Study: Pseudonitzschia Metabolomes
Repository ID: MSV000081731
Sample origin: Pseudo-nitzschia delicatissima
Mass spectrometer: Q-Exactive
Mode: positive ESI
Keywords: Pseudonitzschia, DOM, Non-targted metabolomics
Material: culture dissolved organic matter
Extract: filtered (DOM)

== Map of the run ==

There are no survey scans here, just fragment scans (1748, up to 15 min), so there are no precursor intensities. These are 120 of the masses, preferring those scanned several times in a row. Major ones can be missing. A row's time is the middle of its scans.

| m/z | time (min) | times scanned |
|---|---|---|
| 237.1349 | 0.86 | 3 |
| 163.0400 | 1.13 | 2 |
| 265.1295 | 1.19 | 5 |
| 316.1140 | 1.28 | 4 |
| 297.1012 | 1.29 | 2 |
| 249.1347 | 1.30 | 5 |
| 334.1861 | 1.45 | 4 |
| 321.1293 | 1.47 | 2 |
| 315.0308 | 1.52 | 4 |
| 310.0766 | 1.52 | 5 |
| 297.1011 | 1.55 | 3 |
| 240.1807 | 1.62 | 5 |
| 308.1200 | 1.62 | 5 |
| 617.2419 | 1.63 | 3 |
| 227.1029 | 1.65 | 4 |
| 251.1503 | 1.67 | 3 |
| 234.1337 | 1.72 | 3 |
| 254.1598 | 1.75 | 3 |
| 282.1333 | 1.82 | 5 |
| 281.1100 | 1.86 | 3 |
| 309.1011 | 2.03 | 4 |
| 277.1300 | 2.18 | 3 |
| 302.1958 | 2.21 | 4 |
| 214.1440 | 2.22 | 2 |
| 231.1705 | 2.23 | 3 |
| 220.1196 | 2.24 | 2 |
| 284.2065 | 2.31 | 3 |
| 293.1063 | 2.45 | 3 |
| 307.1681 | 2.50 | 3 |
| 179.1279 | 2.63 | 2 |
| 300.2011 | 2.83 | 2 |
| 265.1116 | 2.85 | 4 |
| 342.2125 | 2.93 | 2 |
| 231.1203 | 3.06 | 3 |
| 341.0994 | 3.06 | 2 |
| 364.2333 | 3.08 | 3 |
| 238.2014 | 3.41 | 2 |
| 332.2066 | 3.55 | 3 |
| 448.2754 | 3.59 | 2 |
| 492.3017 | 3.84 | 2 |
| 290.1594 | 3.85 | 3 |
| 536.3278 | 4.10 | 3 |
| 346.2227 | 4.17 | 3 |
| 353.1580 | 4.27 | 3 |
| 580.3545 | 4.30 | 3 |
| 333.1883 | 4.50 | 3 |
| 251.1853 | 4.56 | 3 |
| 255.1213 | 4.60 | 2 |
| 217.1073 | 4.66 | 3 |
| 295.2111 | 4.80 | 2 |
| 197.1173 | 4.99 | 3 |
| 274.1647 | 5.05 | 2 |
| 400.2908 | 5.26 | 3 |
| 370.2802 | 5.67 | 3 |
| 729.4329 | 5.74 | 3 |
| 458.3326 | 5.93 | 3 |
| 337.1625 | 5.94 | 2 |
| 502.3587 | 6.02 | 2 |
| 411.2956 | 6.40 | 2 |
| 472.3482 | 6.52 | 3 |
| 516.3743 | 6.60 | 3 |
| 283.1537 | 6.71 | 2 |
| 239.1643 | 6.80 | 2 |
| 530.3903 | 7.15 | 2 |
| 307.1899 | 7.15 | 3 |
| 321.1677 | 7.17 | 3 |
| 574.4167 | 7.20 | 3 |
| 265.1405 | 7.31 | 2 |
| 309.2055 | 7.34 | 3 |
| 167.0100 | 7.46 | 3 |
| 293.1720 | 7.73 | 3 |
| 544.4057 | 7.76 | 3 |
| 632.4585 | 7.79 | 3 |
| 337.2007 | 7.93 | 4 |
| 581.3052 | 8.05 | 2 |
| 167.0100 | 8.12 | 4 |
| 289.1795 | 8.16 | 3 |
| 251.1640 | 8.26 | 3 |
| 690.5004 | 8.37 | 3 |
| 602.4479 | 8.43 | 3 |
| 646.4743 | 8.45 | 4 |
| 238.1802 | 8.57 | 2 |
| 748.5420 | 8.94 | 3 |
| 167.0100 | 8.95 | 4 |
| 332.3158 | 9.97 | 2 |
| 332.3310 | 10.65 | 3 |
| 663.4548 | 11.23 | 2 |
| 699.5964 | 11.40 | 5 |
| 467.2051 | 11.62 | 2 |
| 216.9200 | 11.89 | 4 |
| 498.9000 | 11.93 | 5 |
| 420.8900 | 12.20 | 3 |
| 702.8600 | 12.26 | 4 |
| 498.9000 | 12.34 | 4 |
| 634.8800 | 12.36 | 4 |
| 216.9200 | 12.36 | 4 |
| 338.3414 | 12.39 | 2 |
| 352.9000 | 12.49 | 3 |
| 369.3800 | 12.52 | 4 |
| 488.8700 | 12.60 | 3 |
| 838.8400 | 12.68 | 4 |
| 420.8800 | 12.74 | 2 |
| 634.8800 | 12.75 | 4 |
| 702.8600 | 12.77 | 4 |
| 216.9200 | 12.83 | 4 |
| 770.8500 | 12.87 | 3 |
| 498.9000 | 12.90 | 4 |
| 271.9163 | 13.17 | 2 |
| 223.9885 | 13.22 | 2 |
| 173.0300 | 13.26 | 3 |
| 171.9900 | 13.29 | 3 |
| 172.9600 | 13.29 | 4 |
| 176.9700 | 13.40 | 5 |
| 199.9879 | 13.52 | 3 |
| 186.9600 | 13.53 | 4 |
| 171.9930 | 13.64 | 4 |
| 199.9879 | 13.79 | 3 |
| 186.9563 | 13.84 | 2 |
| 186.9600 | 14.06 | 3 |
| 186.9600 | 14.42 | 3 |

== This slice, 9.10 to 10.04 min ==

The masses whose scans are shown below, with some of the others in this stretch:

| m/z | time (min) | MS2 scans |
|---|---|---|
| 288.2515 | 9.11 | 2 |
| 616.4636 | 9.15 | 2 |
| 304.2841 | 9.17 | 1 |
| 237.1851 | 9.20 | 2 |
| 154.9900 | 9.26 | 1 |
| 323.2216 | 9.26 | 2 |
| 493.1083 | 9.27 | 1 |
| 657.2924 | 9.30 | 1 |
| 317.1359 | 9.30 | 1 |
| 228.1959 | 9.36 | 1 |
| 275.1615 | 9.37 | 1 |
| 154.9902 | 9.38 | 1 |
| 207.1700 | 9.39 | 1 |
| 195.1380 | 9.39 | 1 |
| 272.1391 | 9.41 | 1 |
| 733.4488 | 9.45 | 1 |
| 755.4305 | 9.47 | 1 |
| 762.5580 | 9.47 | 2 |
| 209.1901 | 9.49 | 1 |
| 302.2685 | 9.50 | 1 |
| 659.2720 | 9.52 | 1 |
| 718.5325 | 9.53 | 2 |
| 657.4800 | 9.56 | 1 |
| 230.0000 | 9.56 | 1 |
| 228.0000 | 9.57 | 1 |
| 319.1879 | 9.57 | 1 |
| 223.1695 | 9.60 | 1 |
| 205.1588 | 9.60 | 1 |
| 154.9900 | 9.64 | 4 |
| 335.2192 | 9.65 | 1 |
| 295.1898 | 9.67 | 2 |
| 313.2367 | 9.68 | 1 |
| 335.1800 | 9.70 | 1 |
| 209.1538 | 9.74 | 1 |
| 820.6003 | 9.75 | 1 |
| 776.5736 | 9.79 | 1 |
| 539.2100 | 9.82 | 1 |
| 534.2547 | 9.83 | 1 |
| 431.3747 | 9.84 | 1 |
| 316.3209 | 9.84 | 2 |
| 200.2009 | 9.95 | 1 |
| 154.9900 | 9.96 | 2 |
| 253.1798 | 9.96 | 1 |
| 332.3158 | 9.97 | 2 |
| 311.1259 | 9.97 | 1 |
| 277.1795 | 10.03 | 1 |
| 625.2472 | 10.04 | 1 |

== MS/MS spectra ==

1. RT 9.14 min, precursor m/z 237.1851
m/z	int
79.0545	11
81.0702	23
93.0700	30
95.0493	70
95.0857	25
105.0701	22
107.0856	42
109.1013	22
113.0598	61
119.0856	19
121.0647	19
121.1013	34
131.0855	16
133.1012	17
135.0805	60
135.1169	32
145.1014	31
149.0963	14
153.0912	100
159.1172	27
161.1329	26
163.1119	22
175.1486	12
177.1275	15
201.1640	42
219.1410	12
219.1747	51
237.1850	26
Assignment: The ion is C15H25O2+. Confidence 1.00.
Fragment ions: 237.1850 = C15H25O2+ precursor; 219.1747 = C15H23O+ (loss of H2O); 201.1640 = C15H21+ (loss of 2 H2O); 177.1275 = C12H17O+ (loss of C3H8O); 175.1486 = C13H19+ (loss of C2H6O2); 163.1119 = C11H15O+ (loss of C4H10O); 161.1329 = C12H17+ (loss of C3H8O2); 159.1172 = C12H15+; 153.0912 = C9H13O2+ (loss of C6H12); 149.0963 = C10H13O+ (loss of C5H12O); 135.1169 = C10H15+; 135.0805 = C9H11O+; 133.1012 = C10H13+; 121.1013 = C9H13+; 121.0647 = C8H9O+; 119.0856 = C9H11+; 113.0598 = C6H9O2+; 109.1013 = C8H13+; 107.0856 = C8H11+; 105.0701 = C8H9+; 95.0857 = C7H11+; 95.0493 = C6H7O+; 93.0700 = C7H9+; 81.0702 = C6H9+; 79.0545 = C6H7+

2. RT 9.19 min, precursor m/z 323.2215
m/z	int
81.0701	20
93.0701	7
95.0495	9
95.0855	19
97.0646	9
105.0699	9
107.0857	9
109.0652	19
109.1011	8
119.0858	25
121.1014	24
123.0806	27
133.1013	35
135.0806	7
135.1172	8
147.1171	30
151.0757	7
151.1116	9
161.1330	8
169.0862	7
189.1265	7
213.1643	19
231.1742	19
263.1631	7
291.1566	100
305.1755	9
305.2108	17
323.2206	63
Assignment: C19H31O4+; most likely C19H30O4 as [M+H]+. No structure assigned. Confidence 0.77.
Fragment ions: 323.2206 = C19H31O4+ precursor; 305.2108 = C19H29O3+ (loss of H2O); 231.1742 = C16H23O+ (loss of C3H8O3); 213.1643 = C16H21+; 169.0862 = C9H13O3+; 161.1330 = C12H17+; 151.1116 = C10H15O+; 151.0757 = C9H11O2+; 147.1171 = C11H15+; 135.1172 = C10H15+; 135.0806 = C9H11O+; 133.1013 = C10H13+; 123.0806 = C8H11O+; 121.1014 = C9H13+; 119.0858 = C9H11+; 109.1011 = C8H13+; 109.0652 = C7H9O+; 107.0857 = C8H11+; 105.0699 = C8H9+; 97.0646 = C6H9O+; 95.0855 = C7H11+; 95.0495 = C6H7O+; 93.0701 = C7H9+; 81.0701 = C6H9+

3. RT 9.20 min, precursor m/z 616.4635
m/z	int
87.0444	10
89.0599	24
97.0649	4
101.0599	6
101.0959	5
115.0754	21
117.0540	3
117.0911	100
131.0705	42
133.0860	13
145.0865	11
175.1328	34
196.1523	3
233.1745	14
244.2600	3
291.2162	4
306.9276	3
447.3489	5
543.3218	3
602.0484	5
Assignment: Tentatively PPG (10), CC(O)COC(C)COC(C)COC(C)COC(C)COC(C)COC(C)COC(C)COC(C)COC(C)CO (C30H62O11, [M+NH4]+). Confidence 0.53.
Fragment ions: 233.1745 = C12H25O4+; 175.1328 = C9H19O3+; 145.0865 = C7H13O3+; 133.0860 = C6H13O3+; 131.0705 = C6H11O3+; 117.0911 = C6H13O2+; 115.0754 = C6H11O2+; 101.0959 = C6H13O+; 101.0599 = C5H9O2+; 89.0599 = C4H9O2+; 87.0444 = C4H7O2+
Chance of each structure for C30H62O11 [M+NH4]+: PPG (10), CC(O)COC(C)COC(C)COC(C)COC(C)COC(C)COC(C)COC(C)COC(C)COC(C)CO 53%; none of these 47%

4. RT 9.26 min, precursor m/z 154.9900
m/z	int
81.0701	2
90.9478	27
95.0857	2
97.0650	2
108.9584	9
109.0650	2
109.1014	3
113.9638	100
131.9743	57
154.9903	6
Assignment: Reads as iron adduct ion (FeC4H7N2O+). Confidence 0.92.

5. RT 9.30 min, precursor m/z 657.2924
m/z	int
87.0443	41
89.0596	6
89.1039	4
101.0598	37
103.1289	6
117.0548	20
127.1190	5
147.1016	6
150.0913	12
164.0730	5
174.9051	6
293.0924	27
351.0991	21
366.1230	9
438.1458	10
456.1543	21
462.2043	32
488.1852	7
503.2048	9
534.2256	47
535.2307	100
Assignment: Low-mass fragments fit 150.0913 C9H12NO+, 147.1016 C7H15O3+, 117.0548 C5H9O3+, 101.0598 C5H9O2+, 89.0596 C4H9O2+, 87.0443 C4H7O2+.

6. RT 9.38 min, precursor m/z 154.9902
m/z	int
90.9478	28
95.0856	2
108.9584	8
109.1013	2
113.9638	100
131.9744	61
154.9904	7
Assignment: Reads as iron adduct ion (FeC4H7N2O+). Confidence 0.92.

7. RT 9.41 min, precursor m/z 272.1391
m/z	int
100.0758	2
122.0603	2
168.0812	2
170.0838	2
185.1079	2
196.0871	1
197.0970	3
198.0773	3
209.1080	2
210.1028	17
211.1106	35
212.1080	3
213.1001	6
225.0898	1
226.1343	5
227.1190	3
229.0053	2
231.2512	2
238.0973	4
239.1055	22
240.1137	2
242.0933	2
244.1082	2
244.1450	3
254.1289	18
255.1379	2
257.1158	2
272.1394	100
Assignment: C15H18N3O2+; most likely C15H17N3O2 as [M+H]+. No structure assigned. Confidence 0.73.
Fragment ions: 272.1394 = C15H18N3O2+ precursor; 254.1289 = C15H16N3O+ (loss of H2O); 244.1450 = C14H18N3O+ (loss of CO); 244.1082 = C13H14N3O2+ (loss of C2H4); 242.0933 = C13H12N3O2+ (loss of C2H6); 240.1137 = C14H14N3O+ (loss of CH4O); 239.1055 = C14H13N3O+•; 238.0973 = C14H12N3O+; 227.1190 = C14H15N2O+ (loss of CH3NO); 226.1343 = C14H16N3+ (loss of CH2O2); 211.1106 = C13H13N3+•; 210.1028 = C13H12N3+ (loss of C2H6O2); 209.1080 = C14H13N2+ (loss of CH5NO2); 197.0970 = C14H13O+ (loss of CH5N3O); 196.0871 = C12H10N3+ (loss of C3H8O2); 185.1079 = C12H13N2+ (loss of C3H5NO2); 168.0812 = C12H10N+; 122.0603 = C7H8NO+; 100.0758 = C5H10NO+

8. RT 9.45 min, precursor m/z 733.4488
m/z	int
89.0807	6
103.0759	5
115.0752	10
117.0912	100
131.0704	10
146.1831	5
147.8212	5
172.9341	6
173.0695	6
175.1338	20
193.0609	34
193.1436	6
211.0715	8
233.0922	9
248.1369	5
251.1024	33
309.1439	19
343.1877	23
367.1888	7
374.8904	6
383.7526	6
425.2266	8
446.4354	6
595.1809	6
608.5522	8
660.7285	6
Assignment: Low-mass fragments fit 131.0704 C6H11O3+, 117.0912 C6H13O2+, 115.0752 C6H11O2+.

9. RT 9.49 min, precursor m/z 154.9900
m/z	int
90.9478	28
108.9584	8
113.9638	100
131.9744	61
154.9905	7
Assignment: Reads as iron adduct ion (FeC4H7N2O+). Confidence 0.92.

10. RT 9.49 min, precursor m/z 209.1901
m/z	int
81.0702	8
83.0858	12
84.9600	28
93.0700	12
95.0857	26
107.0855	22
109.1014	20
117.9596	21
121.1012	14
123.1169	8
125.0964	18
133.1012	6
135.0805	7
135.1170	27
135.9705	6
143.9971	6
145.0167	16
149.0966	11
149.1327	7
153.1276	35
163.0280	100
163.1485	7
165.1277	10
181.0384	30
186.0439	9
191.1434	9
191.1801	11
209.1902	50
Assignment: The ion is C14H25O+.

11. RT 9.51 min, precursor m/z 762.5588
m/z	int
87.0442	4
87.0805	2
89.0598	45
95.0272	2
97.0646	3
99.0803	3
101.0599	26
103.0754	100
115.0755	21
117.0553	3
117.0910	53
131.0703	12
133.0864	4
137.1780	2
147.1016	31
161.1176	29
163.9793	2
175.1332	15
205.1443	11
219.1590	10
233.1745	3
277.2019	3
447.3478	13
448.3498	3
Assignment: Low-mass fragments fit 161.1176 C8H17O3+, 147.1016 C7H15O3+, 131.0703 C6H11O3+, 117.0910 C6H13O2+, 115.0755 C6H11O2+, 103.0754 C5H11O2+, 101.0599 C5H9O2+, 89.0598 C4H9O2+. Often a marker: 89.0598 (polyethylene glycol unit); isomers are possible.

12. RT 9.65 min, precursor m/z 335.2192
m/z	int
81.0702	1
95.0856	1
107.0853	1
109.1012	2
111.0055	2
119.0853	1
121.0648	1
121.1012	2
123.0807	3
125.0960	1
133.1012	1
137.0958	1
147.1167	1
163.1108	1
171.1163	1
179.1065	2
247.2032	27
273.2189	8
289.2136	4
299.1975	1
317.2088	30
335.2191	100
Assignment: C18H32NaO4+; most likely C18H32O4 as [M+Na]+. No structure assigned. Confidence 0.97.
Fragment ions: 335.2191 = C18H32NaO4+ precursor; 317.2088 = C18H30NaO3+ (loss of H2O); 289.2136 = C17H30NaO2+ (loss of CH2O2); 273.2189 = C17H30NaO+ (loss of CH2O3); 247.2032 = C15H28NaO+ (loss of C3H4O3); 179.1065 = C11H15O2+; 133.1012 = C10H13+; 123.0807 = C8H11O+; 121.1012 = C9H13+; 111.0055 = C3H4NaO3+; 109.1012 = C8H13+; 107.0853 = C8H11+

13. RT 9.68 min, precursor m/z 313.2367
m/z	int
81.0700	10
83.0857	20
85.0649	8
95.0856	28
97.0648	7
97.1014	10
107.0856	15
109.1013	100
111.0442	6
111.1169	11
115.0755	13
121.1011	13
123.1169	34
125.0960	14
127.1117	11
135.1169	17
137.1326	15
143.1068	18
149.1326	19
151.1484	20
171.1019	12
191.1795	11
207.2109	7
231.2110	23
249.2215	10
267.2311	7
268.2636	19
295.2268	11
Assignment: Appears at about the same time as scan 12, and the two masses fit one molecule, C18H32O4, as [M+Na]+ there and [M+H]+ here. The ion is then C18H33O4+.
Fragment ions: 295.2268 = C18H31O3+ (loss of H2O); 267.2311 = C17H31O2+ (loss of CH2O2); 249.2215 = C17H29O+ (loss of CH2O2 + H2O); 231.2110 = C17H27+; 207.2109 = C15H27+; 191.1795 = C14H23+; 171.1019 = C9H15O3+; 151.1484 = C11H19+; 149.1326 = C11H17+; 143.1068 = C8H15O2+; 137.1326 = C10H17+; 135.1169 = C10H15+; 127.1117 = C8H15O+; 125.0960 = C8H13O+; 123.1169 = C9H15+; 121.1011 = C9H13+; 115.0755 = C6H11O2+; 111.1169 = C8H15+; 111.0442 = C6H7O2+; 109.1013 = C8H13+; 107.0856 = C8H11+; 97.1014 = C7H13+; 97.0648 = C6H9O+; 95.0856 = C7H11+; 85.0649 = C5H9O+; 83.0857 = C6H11+; 81.0700 = C6H9+

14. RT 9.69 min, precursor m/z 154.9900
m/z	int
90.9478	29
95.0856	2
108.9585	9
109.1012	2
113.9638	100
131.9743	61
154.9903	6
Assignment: Reads as iron adduct ion (FeC4H7N2O+). Confidence 0.92.

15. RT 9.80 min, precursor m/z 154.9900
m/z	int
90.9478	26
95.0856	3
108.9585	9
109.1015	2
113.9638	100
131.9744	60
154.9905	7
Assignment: Reads as iron adduct ion (FeC4H7N2O+). Confidence 0.92.

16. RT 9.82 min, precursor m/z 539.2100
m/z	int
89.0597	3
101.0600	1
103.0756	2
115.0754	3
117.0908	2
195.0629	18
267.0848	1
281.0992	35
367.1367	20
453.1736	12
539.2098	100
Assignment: The ion is C24H36NaO12+. Confidence 1.00.
Fragment ions: 539.2098 = C24H36NaO12+ precursor; 453.1736 = C20H30NaO10+ (loss of C4H6O2); 367.1367 = C16H24NaO8+; 281.0992 = C12H18NaO6+; 195.0629 = C8H12NaO4+; 117.0908 = C6H13O2+; 115.0754 = C6H11O2+; 103.0756 = C5H11O2+; 89.0597 = C4H9O2+

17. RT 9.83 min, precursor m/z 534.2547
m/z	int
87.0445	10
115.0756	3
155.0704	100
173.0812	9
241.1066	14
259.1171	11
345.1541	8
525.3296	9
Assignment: Tentatively CC1CC(=O)OC(C)CC(=O)OC(C)CC(=O)OC(C)CC(=O)OC(C)CC(=O)OC(C)CC(=O)O1 (C24H36O12, [M+NH4]+). Confidence 0.61.
Fragment ions: 345.1541 = C16H25O8+; 259.1171 = C12H19O6+; 241.1066 = C12H17O5+; 173.0812 = C8H13O4+; 155.0704 = C8H11O3+; 87.0445 = C4H7O2+
Chance of each structure for C24H36O12 [M+NH4]+: CC1CC(=O)OC(C)CC(=O)OC(C)CC(=O)OC(C)CC(=O)OC(C)CC(=O)OC(C)CC(=O)O1 61%; CCC1OC(=O)C(CC)OC(=O)C(CC)OC(=O)C(CC)OC(=O)C(CC)OC(=O)C(CC)OC1=O 9%; none of these 30%

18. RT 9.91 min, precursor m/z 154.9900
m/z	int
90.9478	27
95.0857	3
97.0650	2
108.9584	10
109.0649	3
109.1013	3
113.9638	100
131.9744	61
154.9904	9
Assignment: Reads as iron adduct ion (FeC4H7N2O+). Confidence 0.92.

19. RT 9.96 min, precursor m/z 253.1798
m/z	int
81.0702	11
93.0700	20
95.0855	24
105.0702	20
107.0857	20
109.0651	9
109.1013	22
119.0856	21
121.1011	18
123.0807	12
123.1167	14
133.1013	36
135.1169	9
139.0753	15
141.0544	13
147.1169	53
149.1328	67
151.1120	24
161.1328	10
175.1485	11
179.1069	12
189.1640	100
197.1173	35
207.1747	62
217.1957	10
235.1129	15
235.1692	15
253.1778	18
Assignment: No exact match. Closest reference: a known compound, CC(=CCO)CCC1C(C)(O)CCC2C(C)(C(=O)O)CCCC12C ([M+H-H2O]+ 321.2424), shifted by -68.0626 (-C5H8). 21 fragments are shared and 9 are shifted. That gives C15H25O3+. The scaffold is a hypothesis.
Fragment ions: 253.1778 = C15H25O3+ precursor; 235.1692 = C15H23O2+ (loss of H2O); 207.1747 = C14H23O+ (loss of CH2O2); 189.1640 = C14H21+ (loss of CH2O2 + H2O); 179.1069 = C11H15O2+ (loss of C4H10O); 175.1485 = C13H19+ (loss of C2H6O3); 161.1328 = C12H17+ (loss of C3H8O3); 149.1328 = C11H17+; 147.1169 = C11H15+; 139.0753 = C8H11O2+; 135.1169 = C10H15+; 133.1013 = C10H13+; 123.1167 = C9H15+; 121.1011 = C9H13+; 119.0856 = C9H11+; 109.1013 = C8H13+; 107.0857 = C8H11+; 105.0702 = C8H9+; 95.0855 = C7H11+; 93.0700 = C7H9+; 81.0702 = C6H9+

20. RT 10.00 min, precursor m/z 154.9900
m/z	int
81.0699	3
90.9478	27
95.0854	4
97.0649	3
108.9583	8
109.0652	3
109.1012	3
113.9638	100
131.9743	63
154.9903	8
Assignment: Reads as iron adduct ion (FeC4H7N2O+). Confidence 0.92.

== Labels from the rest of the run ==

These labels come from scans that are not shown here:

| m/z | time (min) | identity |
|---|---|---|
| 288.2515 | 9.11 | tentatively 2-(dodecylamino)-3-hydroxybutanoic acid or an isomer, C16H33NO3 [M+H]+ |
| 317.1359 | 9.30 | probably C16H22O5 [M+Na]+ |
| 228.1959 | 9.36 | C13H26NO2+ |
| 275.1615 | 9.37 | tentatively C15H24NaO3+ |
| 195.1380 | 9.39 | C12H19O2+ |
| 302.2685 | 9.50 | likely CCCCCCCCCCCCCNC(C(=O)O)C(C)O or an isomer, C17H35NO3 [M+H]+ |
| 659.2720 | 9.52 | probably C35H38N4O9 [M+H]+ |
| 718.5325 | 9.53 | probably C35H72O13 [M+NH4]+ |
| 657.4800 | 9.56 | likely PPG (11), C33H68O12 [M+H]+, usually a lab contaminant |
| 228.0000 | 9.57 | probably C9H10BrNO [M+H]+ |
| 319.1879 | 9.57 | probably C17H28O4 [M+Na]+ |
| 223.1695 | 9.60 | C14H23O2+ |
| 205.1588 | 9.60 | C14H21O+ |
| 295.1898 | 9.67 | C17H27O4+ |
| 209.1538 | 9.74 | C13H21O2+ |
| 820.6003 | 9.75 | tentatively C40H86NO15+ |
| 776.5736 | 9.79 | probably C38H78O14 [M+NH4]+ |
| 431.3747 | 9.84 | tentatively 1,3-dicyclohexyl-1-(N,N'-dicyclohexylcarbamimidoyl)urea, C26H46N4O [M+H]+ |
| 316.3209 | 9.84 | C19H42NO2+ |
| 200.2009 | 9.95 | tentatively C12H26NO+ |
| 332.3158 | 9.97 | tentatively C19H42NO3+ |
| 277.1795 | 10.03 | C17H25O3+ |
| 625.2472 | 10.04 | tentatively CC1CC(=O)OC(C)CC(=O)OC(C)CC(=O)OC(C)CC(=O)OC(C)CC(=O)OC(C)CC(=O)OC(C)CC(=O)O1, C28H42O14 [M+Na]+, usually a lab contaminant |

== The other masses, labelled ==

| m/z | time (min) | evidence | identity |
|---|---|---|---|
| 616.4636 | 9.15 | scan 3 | tentatively PPG (10), C30H62O11 [M+NH4]+, usually a lab contaminant |
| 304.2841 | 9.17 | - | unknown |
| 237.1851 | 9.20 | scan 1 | C15H25O2+ |
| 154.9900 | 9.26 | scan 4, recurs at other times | probably an iron adduct ion (perhaps background, or a peak's tail) |
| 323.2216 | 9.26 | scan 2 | probably C19H30O4 [M+H]+ |
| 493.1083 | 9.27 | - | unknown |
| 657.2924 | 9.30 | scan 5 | unknown |
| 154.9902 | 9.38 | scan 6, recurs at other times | probably an iron adduct ion (perhaps background, or a peak's tail) |
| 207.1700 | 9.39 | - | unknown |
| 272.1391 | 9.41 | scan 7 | probably C15H17N3O2 [M+H]+ |
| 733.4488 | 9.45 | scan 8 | unknown |
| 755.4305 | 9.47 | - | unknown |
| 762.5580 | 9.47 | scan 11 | unknown |
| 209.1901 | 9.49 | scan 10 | probably C14H25O+ |
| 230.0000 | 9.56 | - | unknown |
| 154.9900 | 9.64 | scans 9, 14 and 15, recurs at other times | probably an iron adduct ion (perhaps background, or a peak's tail) |
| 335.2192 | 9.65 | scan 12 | probably C18H32O4 [M+Na]+ |
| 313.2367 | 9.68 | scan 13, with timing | probably [M+H]+ of the molecule that gives 335.2192 (C18H32O4) |
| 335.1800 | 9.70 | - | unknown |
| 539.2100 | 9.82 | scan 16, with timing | probably [M+Na]+ of the molecule that gives 534.2547 (C24H36O12), usually a lab contaminant |
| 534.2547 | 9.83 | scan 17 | tentatively CC1CC(=O)OC(C)CC(=O)OC(C)CC(=O)OC(C)CC(=O)OC(C)CC(=O)OC(C)CC(=O)O1, C24H36O12 [M+NH4]+, usually a lab contaminant |
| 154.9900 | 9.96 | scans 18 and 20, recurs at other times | probably an iron adduct ion (perhaps background, or a peak's tail) |
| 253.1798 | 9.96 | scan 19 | C15H25O3+ |
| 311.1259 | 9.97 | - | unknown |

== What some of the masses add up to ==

- At 9.65 min, 2 masses probably come from one molecule, C18H32O4: 335.2192 [M+Na]+ and 313.2367 [M+H]+.
- At 9.83 min, 2 masses probably come from one molecule, tentatively CC1CC(=O)OC(C)CC(=O)OC(C)CC(=O)OC(C)CC(=O)OC(C)CC(=O)OC(C)CC(=O)O1 (C24H36O12), usually a lab contaminant: 534.2547 [M+NH4]+ and 539.2100 [M+Na]+.